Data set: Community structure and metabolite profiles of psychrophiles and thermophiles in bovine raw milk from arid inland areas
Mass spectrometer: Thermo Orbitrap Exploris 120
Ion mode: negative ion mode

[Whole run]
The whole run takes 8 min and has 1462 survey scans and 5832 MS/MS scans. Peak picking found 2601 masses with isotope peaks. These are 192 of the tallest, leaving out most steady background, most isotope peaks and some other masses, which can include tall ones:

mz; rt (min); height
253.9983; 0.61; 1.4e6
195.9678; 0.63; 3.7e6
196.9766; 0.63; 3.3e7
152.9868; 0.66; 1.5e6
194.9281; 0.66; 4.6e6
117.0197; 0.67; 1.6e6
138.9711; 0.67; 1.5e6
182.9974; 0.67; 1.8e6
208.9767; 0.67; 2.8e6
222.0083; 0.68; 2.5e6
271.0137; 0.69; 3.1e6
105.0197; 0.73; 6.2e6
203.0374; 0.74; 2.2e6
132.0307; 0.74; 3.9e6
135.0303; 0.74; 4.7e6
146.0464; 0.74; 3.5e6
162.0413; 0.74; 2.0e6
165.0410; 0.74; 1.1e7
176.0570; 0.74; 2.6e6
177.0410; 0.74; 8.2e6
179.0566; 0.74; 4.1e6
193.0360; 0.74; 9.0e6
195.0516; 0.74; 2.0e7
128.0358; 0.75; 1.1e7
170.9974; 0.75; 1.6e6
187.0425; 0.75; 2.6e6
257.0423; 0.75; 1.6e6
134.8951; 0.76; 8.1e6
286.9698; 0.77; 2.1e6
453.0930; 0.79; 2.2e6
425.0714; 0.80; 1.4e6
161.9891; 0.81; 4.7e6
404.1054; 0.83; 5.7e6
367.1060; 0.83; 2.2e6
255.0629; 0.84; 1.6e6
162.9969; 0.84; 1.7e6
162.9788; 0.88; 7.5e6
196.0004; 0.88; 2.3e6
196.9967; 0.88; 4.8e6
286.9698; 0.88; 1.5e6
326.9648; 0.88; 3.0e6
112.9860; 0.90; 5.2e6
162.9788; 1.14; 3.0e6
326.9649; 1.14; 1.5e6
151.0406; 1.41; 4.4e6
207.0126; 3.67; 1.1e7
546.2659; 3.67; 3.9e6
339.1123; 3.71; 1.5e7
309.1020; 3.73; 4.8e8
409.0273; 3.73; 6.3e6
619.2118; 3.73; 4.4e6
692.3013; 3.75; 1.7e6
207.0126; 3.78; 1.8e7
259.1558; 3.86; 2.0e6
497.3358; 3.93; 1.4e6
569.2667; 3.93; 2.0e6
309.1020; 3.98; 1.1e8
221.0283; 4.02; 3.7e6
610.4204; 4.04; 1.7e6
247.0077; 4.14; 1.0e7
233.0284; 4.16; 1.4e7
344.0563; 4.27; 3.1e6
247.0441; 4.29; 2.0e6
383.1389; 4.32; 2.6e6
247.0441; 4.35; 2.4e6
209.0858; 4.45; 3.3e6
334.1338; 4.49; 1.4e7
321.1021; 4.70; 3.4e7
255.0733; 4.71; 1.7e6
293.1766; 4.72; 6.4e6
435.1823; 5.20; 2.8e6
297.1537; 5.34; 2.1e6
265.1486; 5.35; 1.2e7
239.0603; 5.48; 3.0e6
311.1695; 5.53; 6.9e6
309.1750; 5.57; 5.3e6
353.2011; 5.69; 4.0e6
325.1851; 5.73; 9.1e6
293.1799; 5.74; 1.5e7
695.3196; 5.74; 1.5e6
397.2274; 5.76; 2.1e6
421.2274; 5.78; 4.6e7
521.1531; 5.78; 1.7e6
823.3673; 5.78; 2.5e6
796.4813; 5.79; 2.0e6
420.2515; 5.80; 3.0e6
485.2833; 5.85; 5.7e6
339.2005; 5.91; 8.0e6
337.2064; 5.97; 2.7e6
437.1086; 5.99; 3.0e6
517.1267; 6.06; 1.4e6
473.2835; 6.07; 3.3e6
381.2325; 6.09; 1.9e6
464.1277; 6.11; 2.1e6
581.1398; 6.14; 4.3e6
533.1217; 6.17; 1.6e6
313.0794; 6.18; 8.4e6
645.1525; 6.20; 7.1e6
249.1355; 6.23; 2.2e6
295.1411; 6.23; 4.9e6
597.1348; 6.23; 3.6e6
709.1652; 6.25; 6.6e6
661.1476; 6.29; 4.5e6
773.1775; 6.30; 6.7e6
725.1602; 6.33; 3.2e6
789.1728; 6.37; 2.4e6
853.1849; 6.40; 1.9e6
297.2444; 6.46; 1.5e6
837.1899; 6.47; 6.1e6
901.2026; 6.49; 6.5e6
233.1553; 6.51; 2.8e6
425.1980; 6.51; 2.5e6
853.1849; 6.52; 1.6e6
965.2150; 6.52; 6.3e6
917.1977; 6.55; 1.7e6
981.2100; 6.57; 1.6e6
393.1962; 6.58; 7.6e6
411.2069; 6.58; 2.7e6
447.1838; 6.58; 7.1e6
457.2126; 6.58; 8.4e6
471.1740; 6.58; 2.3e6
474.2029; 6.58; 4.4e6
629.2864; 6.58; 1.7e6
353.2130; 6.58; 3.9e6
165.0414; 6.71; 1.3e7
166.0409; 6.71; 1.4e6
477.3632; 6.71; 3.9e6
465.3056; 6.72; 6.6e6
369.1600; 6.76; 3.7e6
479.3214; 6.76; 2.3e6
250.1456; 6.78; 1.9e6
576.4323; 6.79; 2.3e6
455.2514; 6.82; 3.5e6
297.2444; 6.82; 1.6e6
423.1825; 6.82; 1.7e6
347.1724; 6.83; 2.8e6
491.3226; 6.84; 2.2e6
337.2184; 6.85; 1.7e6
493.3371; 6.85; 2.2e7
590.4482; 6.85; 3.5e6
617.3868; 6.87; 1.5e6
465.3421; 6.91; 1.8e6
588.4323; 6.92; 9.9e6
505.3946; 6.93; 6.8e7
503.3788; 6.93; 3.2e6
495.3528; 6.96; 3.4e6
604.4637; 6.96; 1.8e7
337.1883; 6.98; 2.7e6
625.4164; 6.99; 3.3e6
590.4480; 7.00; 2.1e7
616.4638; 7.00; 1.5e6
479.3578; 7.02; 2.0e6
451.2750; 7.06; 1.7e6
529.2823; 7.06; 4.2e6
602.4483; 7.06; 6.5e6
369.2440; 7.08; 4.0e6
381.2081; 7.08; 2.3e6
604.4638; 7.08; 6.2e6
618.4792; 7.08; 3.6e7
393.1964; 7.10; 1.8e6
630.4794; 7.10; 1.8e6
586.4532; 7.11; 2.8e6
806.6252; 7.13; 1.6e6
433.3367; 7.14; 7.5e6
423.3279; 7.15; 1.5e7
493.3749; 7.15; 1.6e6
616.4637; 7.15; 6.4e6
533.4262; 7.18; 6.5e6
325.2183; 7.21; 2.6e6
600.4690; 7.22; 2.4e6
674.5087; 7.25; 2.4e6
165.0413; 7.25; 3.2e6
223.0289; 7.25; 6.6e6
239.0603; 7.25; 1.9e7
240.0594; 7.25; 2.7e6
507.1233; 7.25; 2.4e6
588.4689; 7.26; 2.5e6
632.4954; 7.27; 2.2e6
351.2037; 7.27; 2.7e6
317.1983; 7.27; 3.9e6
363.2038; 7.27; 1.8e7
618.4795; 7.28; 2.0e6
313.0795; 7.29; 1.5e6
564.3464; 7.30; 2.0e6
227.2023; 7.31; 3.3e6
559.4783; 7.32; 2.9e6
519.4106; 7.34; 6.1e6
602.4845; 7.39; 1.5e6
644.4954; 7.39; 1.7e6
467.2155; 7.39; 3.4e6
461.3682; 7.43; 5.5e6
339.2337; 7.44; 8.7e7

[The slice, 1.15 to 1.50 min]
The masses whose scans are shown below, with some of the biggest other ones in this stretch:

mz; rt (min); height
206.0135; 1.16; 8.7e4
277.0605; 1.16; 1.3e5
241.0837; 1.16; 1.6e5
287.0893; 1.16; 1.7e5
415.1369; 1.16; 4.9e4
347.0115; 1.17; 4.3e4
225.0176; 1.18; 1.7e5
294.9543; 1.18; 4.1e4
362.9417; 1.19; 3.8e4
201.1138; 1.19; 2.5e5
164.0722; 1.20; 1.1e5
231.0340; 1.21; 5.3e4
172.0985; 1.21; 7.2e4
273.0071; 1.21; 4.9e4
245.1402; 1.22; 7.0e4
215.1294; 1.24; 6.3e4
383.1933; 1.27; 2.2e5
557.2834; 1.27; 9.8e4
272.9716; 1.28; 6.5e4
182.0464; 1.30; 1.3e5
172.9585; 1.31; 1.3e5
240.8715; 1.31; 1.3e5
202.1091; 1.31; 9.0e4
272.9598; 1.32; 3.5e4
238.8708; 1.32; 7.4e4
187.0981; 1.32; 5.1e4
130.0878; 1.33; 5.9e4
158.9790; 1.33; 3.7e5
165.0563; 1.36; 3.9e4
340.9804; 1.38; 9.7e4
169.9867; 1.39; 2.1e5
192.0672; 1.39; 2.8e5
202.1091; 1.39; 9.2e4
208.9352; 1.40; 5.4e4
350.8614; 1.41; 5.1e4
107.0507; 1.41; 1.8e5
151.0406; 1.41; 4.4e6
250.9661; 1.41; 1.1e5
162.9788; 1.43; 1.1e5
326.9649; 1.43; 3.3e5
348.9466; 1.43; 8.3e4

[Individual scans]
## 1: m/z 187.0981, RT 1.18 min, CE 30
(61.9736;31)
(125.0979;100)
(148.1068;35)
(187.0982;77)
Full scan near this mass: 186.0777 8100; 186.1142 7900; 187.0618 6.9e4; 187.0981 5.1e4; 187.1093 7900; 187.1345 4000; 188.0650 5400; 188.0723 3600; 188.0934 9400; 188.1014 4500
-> Ion C9H15O4-, likely [M-H]- of C9H16O4; structure open. (p = 0.83) The spectrum may be mixed.
Structure candidates for C9H16O4 [M-H]-, most likely first: 0.43 Azelaic acid, O=C(O)CCCCCCCC(=O)O; 0.57 something else
Annotated peaks: m/z 125.0979 C8H13O-; m/z 187.0982 precursor

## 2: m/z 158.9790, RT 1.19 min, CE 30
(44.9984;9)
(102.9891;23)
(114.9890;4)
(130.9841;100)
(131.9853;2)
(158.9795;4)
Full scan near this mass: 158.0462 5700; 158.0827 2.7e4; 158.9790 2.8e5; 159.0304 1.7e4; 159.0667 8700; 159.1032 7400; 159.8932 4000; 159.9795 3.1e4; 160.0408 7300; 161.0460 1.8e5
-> Likely magnesium adduct ion: MgC3H3O6-. (p = 0.86)

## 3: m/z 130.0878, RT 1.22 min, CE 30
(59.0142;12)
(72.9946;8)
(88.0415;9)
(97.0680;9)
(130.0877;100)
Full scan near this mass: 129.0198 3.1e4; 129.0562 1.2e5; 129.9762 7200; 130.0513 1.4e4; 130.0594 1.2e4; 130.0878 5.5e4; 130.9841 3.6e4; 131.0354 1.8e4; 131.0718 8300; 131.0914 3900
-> Ion C6H12NO2-, likely [M-H]- of C6H13NO2; structure open. (p = 0.91).
Annotated peaks: m/z 59.0142 C2H3O2-; m/z 88.0415 C3H6NO2-; m/z 130.0877 precursor

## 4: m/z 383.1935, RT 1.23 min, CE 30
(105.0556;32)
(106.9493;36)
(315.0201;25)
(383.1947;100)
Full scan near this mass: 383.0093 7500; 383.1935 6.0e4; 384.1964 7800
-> Ion formula probably C16H31O10-.

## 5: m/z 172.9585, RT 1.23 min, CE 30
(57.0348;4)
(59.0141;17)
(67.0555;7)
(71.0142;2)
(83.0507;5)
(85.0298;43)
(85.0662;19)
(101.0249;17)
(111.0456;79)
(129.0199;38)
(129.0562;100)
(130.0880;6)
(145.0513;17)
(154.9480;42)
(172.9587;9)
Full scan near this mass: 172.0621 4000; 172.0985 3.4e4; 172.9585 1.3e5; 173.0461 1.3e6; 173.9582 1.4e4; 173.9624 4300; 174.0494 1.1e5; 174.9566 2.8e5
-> Neutral losses: H2O to 154.9480. The spectrum may be mixed.

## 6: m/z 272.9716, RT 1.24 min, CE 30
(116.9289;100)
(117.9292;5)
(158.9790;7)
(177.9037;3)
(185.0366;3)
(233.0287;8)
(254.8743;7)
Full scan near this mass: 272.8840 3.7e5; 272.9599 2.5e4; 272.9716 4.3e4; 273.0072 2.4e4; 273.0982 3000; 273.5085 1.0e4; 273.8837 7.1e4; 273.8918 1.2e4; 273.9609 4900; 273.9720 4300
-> Reads as inorganic or metal-containing ion. (p = 0.80) The spectrum may be mixed.

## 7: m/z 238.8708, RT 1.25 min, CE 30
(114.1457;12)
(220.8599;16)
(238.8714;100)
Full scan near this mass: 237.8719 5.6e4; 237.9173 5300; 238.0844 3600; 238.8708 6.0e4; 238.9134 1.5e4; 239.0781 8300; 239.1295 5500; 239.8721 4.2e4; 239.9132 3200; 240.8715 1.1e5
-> Reads as inorganic or metal-containing ion. A better scan would help confirm this. (p = 0.78)

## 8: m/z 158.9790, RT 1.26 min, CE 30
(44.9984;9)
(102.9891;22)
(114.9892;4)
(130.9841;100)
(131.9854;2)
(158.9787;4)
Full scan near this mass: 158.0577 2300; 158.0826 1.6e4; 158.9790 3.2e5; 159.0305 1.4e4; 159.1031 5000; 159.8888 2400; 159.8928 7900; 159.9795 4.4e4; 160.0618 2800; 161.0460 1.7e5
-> Likely magnesium adduct ion: MgC3H3O6-. (p = 0.86)

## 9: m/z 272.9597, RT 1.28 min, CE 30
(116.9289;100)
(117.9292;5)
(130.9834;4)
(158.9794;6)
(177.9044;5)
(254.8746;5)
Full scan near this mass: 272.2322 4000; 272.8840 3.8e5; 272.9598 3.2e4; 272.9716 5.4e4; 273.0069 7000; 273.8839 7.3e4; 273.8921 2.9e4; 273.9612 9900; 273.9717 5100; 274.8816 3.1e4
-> Reads as inorganic or metal-containing ion. (p = 0.80) The spectrum may be mixed.

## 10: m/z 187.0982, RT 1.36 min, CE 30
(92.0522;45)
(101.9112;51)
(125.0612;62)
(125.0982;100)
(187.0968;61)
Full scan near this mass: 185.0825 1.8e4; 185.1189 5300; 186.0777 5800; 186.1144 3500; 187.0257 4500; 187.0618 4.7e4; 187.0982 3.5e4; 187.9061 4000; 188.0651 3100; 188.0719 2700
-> Ion C9H15O4-, likely [M-H]- of C9H16O4; structure open. (p = 0.92).
Structure candidates for C9H16O4 [M-H]-, most likely first: 0.43 Azelaic acid, O=C(O)CCCCCCCC(=O)O; 0.57 something else
Annotated peaks: m/z 125.0612 C7H9O2-; m/z 125.0982 C8H13O-; m/z 187.0968 precursor

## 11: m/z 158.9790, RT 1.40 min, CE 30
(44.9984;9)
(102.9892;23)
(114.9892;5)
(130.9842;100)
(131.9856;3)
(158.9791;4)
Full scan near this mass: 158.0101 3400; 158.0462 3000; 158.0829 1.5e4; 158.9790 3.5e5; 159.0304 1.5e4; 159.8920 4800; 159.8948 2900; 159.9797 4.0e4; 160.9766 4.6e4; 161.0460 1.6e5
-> Likely magnesium adduct ion: MgC3H3O6-. (p = 0.86)

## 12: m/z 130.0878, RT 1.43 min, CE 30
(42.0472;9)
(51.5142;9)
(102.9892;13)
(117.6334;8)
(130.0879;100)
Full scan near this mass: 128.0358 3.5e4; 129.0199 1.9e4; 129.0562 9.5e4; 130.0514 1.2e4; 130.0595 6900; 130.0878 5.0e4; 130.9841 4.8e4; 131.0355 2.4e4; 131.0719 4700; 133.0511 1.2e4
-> Ion formula probably C6H12NO2-.

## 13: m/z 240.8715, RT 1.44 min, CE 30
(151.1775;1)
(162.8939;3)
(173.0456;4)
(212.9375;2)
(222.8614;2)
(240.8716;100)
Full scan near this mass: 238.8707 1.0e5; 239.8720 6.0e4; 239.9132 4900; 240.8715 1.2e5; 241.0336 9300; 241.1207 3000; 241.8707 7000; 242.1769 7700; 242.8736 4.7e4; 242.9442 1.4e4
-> Reads as inorganic or metal-containing ion. (p = 0.80)

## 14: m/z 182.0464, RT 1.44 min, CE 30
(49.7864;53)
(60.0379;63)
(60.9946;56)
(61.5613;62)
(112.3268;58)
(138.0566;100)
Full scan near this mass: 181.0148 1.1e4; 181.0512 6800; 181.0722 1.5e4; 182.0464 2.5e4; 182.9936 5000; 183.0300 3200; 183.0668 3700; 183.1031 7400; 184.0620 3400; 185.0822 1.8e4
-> Ion C8H8NO4-, likely [M-H]- of C8H9NO4; structure open. Much of the strong signal is not assigned to this ion.

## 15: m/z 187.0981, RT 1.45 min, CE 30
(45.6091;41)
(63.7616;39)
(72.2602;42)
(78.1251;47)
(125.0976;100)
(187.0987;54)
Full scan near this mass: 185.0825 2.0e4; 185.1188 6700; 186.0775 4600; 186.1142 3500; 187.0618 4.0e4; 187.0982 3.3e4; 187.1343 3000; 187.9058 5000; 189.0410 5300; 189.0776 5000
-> Composition C9H15O4-; not identified further. A better scan would help confirm this. Much of the strong signal is not assigned to this ion. The spectrum may be mixed.

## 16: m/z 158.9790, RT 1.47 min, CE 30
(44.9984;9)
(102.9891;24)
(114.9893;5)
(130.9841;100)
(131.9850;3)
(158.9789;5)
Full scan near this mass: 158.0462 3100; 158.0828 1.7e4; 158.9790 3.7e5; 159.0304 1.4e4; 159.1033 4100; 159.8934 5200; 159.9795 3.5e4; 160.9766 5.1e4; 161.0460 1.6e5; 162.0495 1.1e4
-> Likely magnesium adduct ion: MgC3H3O6-. (p = 0.86)

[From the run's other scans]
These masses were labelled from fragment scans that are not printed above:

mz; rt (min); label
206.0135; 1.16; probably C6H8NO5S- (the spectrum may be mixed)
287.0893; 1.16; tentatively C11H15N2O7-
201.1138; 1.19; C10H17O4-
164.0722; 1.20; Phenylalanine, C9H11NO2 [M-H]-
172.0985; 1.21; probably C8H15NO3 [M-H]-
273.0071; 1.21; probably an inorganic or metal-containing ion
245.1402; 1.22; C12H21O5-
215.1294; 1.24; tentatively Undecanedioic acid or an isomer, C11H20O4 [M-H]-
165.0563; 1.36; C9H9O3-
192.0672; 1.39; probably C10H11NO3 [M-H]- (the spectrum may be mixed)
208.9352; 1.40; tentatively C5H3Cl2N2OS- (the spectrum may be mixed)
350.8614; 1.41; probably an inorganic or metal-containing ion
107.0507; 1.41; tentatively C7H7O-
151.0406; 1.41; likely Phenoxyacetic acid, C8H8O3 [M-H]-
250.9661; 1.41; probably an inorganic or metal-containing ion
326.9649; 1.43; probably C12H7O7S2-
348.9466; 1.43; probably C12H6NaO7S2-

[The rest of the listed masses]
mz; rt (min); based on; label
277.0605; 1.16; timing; probably [M+Cl]- of the molecule that gives 287.0893 (tentatively C10H14N2O5)
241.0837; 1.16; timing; probably [M-H]- of the molecule that gives 287.0893 (tentatively C10H14N2O5)
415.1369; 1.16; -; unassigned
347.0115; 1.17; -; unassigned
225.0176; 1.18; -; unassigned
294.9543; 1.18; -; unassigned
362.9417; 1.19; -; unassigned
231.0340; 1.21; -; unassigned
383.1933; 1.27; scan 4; tentatively C16H31O10-
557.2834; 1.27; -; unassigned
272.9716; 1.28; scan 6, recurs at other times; probably an inorganic or metal-containing ion (perhaps background, or a peak's tail)
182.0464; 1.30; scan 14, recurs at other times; probably C8H9NO4 [M-H]- (the spectrum may be mixed) (perhaps background, or a peak's tail)
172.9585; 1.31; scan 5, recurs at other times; unassigned (perhaps background, or a peak's tail)
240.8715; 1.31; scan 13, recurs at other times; probably an inorganic or metal-containing ion (perhaps background, or a peak's tail)
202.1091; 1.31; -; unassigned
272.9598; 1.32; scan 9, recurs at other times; probably an inorganic or metal-containing ion (perhaps background, or a peak's tail)
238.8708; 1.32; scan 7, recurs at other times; probably an inorganic or metal-containing ion (perhaps background, or a peak's tail)
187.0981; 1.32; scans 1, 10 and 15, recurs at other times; probably C9H16O4 [M-H]- (the spectrum may be mixed) (perhaps background, or a peak's tail)
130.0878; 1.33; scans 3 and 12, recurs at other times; probably C6H13NO2 [M-H]- (perhaps background, or a peak's tail)
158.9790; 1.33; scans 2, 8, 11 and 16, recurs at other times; probably a magnesium adduct ion (perhaps background, or a peak's tail)
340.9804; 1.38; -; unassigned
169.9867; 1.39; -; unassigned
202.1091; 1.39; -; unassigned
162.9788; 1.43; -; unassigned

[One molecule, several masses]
- At 1.16 min, 3 masses probably come from one molecule, C10H14N2O5: 287.0893 [M+HCOO]-, 241.0837 [M-H]- and 277.0605 [M+Cl]-.